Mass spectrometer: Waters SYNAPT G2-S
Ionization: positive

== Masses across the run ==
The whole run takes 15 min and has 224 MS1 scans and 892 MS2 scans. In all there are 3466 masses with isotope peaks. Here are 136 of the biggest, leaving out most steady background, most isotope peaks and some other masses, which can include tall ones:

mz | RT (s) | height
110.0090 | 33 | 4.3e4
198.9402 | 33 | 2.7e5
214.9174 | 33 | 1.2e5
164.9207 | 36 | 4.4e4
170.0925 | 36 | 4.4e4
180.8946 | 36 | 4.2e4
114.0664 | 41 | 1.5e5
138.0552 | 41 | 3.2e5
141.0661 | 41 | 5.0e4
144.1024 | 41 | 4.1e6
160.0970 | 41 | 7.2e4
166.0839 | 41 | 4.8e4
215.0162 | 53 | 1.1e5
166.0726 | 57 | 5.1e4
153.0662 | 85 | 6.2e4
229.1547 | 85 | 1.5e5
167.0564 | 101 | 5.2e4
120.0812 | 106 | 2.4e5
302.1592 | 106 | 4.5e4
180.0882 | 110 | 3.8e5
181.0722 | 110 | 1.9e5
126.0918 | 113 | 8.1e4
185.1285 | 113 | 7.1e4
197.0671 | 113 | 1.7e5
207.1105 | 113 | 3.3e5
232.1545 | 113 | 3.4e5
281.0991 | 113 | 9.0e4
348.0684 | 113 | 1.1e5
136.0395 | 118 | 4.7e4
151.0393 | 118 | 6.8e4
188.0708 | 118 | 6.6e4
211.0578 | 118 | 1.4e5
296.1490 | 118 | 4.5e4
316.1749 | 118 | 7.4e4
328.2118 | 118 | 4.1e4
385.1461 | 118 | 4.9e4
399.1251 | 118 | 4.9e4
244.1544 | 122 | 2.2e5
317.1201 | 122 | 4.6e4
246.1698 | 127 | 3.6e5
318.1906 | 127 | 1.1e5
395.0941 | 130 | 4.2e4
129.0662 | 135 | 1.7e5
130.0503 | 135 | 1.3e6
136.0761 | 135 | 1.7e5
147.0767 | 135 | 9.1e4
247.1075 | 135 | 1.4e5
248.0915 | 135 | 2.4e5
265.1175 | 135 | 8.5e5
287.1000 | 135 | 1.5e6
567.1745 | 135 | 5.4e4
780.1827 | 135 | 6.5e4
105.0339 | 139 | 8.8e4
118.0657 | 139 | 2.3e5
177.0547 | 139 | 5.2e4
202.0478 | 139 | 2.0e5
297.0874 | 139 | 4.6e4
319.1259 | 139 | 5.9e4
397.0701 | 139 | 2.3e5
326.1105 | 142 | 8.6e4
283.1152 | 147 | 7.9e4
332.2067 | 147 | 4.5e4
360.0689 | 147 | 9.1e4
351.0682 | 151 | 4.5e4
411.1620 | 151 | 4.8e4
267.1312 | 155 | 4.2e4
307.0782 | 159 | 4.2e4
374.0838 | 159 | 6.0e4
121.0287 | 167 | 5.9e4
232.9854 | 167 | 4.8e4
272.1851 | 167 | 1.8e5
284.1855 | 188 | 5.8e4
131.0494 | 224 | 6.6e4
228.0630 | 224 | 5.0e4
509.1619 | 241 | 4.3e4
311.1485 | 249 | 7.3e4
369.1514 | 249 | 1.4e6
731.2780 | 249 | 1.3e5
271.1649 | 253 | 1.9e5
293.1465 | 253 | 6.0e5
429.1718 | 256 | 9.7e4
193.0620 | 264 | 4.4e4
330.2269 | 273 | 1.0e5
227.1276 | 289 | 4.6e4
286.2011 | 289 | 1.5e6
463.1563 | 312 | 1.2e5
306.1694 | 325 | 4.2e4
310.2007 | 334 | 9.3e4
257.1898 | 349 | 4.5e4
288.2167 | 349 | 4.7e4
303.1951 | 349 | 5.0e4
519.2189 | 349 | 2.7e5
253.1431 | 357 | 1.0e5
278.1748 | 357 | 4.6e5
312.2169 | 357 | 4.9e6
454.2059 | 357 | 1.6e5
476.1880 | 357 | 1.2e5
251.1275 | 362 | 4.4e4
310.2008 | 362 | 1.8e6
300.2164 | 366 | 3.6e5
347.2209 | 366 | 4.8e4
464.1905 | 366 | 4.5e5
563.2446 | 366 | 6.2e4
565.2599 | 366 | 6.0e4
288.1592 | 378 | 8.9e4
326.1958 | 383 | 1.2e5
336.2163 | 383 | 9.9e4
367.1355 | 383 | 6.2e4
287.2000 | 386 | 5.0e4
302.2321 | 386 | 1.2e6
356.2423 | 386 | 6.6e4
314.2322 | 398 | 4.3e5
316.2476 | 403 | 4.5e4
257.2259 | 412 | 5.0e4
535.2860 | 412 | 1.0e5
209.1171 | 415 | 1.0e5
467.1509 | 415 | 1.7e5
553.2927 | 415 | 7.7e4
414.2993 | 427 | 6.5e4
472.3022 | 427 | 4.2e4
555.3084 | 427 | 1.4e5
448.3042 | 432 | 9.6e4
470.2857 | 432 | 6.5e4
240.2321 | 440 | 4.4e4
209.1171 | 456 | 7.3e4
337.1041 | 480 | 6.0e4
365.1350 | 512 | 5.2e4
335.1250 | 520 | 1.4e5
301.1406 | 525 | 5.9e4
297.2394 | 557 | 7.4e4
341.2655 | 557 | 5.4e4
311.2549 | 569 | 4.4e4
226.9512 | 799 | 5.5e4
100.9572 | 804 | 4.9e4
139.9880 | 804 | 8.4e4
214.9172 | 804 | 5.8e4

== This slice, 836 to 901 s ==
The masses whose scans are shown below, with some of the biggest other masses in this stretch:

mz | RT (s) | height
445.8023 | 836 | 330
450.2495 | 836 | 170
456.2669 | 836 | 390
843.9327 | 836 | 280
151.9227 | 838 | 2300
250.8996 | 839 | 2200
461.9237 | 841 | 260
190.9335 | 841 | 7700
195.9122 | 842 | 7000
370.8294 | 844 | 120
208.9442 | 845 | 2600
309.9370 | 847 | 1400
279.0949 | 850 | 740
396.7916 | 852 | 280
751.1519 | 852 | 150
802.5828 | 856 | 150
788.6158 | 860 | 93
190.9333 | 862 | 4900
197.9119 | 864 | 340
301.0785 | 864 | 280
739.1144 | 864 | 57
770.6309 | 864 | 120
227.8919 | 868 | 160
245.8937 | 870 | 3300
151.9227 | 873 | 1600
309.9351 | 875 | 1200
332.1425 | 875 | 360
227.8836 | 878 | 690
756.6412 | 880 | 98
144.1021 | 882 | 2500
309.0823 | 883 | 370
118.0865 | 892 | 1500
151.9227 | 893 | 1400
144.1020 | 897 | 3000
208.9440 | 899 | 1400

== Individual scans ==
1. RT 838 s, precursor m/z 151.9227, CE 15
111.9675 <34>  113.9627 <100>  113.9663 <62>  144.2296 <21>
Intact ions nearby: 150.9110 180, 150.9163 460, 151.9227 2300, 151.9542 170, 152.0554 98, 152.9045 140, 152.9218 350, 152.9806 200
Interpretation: Reads as inorganic or metal-containing ion. A better scan would help confirm this. Estimated probability 0.76.

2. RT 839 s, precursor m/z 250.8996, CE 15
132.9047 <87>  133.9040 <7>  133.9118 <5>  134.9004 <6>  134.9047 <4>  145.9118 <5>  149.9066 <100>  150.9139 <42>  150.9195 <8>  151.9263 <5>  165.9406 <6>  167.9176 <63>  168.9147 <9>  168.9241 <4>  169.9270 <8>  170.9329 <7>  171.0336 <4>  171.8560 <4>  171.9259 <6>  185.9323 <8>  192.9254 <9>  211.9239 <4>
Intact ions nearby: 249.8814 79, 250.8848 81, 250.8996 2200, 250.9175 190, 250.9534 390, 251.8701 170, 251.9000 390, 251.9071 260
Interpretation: Reads as inorganic or metal-containing ion. Estimated probability 0.80.

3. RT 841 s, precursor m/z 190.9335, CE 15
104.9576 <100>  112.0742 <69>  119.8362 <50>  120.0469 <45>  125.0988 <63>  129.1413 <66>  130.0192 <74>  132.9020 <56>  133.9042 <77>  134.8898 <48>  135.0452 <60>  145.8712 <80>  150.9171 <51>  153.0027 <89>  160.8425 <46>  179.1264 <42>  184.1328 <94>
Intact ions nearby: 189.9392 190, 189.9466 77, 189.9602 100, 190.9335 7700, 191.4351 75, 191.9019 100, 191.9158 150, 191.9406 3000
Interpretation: Reads as inorganic or metal-containing ion. A better scan would help confirm this. Estimated probability 0.78.

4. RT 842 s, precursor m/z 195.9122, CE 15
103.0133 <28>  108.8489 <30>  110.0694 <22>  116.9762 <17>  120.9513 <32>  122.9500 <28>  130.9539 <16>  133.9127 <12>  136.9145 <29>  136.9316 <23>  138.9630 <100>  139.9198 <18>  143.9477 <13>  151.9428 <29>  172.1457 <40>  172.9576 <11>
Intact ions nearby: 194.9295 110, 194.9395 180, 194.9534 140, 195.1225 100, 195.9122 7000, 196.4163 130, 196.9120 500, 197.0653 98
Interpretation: Reads as inorganic or metal-containing ion. A better scan would help confirm this. Estimated probability 0.78.

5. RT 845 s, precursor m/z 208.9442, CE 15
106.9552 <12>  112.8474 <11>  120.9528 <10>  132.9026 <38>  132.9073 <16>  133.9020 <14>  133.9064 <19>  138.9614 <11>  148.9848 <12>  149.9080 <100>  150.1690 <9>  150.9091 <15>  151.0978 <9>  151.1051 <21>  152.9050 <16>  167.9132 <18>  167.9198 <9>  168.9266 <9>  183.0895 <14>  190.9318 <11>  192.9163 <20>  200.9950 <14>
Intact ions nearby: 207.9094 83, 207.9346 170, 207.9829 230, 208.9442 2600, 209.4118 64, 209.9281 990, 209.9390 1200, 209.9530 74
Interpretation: Reads as inorganic or metal-containing ion. A better scan would help confirm this. Estimated probability 0.78.

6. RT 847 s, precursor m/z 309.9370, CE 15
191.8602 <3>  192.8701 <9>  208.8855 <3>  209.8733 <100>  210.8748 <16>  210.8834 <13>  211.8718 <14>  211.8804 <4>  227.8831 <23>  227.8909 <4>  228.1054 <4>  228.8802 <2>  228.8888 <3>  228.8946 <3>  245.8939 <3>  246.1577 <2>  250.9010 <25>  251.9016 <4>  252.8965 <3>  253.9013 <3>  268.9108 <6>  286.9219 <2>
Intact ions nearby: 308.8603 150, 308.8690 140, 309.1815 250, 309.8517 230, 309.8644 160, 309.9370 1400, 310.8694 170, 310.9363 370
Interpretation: Reads as inorganic or metal-containing ion. Estimated probability 0.80. The spectrum may be mixed.

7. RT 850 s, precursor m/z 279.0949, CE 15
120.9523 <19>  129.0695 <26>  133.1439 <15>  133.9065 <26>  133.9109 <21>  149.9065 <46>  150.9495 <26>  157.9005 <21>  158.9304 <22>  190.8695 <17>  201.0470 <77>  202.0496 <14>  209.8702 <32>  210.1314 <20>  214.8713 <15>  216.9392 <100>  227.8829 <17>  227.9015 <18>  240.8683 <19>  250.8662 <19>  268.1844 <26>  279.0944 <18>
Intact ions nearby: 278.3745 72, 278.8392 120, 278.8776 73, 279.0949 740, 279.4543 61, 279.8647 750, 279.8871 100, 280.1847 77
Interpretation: Ion formula probably C18H16OP+. A better scan would help confirm this. Much of the strong signal is not assigned to this ion. The spectrum may be mixed.

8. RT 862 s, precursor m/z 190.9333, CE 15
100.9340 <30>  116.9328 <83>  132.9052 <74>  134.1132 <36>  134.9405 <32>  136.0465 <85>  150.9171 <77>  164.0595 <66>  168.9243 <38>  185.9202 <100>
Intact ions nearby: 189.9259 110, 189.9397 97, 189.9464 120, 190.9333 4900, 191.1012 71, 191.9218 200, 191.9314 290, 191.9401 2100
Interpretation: Reads as inorganic or metal-containing ion. A better scan would help confirm this. Estimated probability 0.78.

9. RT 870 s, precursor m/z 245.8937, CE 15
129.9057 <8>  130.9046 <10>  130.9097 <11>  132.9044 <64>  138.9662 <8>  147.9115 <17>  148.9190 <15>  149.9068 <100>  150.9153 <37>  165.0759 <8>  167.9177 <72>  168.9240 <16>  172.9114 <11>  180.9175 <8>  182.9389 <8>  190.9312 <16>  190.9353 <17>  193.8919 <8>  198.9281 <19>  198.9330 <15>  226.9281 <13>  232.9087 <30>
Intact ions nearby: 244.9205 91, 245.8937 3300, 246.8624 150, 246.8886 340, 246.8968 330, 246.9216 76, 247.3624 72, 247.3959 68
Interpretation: Reads as inorganic or metal-containing ion. Estimated probability 0.80.

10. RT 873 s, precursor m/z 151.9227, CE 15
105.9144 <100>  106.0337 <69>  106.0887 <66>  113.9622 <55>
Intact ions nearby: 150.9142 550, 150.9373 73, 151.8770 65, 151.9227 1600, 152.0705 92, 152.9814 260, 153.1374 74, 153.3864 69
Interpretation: Reads as inorganic or metal-containing ion. A better scan would help confirm this. Estimated probability 0.72.

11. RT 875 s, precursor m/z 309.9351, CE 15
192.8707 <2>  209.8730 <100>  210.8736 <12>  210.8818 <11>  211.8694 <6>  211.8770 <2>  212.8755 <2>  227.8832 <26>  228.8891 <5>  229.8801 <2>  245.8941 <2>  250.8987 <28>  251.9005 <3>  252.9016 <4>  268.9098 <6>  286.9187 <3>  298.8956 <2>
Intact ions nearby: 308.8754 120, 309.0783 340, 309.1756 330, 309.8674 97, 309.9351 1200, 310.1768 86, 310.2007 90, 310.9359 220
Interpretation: Reads as inorganic or metal-containing ion. Estimated probability 0.80.

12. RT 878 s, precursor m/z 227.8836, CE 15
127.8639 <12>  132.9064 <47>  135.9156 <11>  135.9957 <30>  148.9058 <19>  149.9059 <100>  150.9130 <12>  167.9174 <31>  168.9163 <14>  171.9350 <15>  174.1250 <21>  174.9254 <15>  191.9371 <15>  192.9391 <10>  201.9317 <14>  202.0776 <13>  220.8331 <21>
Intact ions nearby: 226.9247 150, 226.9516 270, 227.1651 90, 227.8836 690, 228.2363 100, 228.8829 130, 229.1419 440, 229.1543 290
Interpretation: Reads as inorganic or metal-containing ion. A better scan would help confirm this. Estimated probability 0.78. The spectrum may be mixed.

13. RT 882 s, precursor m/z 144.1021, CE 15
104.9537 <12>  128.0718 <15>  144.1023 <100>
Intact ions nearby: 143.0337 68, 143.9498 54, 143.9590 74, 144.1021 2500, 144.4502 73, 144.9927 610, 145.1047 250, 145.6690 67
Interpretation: Ion formula probably C7H14NO2+. A better scan would help confirm this. Estimated probability 0.88.
Assigned peaks:
  128.0718: C6H10NO2+ (loss of CH4)
  144.1023: C7H14NO2+ precursor

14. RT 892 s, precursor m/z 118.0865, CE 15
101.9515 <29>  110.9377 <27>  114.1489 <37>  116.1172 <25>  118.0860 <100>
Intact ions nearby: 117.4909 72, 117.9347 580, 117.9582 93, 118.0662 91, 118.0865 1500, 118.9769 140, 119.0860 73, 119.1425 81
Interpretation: Ion formula probably C5H12NO2+. Much of the strong signal is not assigned to this ion. The spectrum may be mixed.

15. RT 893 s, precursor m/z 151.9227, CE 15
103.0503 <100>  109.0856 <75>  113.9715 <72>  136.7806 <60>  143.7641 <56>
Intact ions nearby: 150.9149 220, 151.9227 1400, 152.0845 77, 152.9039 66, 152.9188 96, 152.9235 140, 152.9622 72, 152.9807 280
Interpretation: Reads as inorganic or metal-containing ion. A better scan would help confirm this. Estimated probability 0.78.

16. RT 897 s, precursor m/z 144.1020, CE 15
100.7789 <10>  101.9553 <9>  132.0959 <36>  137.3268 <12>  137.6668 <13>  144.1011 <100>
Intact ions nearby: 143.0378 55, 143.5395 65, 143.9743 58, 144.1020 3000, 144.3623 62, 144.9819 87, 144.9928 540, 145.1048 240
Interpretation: Ion formula probably C7H14NO2+. A better scan would help confirm this.

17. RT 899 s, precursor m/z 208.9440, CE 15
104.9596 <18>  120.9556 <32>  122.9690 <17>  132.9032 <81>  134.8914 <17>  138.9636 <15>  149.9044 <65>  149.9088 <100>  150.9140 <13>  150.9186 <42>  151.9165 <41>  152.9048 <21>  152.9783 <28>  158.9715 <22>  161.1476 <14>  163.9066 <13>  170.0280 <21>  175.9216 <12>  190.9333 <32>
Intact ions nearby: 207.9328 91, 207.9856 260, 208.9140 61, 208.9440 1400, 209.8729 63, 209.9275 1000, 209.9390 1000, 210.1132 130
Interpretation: Reads as inorganic or metal-containing ion. A better scan would help confirm this. Estimated probability 0.78.

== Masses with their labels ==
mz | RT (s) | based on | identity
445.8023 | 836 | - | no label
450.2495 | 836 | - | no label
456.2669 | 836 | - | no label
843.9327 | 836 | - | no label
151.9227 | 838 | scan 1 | probably an inorganic or metal-containing ion
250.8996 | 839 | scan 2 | probably an inorganic or metal-containing ion
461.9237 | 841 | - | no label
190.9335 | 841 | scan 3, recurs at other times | probably an inorganic or metal-containing ion (perhaps background, or a peak's tail)
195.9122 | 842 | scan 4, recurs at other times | probably an inorganic or metal-containing ion (perhaps background, or a peak's tail)
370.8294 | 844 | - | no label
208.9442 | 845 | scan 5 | probably an inorganic or metal-containing ion
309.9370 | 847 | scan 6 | probably an inorganic or metal-containing ion
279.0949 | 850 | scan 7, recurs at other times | tentatively C18H16OP+ (the spectrum may be mixed) (perhaps background, or a peak's tail)
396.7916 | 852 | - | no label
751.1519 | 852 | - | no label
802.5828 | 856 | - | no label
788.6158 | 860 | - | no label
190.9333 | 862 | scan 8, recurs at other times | probably an inorganic or metal-containing ion (perhaps background, or a peak's tail)
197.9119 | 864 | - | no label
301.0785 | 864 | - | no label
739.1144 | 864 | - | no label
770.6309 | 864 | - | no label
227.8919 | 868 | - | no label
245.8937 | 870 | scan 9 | probably an inorganic or metal-containing ion
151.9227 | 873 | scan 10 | probably an inorganic or metal-containing ion
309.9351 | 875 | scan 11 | probably an inorganic or metal-containing ion
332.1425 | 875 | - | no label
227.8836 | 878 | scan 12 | probably an inorganic or metal-containing ion
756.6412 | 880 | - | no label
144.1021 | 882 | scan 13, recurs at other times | tentatively C7H14NO2+ (perhaps background, or a peak's tail)
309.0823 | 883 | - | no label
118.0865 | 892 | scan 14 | tentatively C5H12NO2+ (the spectrum may be mixed)
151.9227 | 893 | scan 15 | probably an inorganic or metal-containing ion
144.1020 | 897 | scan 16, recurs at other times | tentatively C7H14NO2+ (perhaps background, or a peak's tail)
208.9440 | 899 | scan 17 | probably an inorganic or metal-containing ion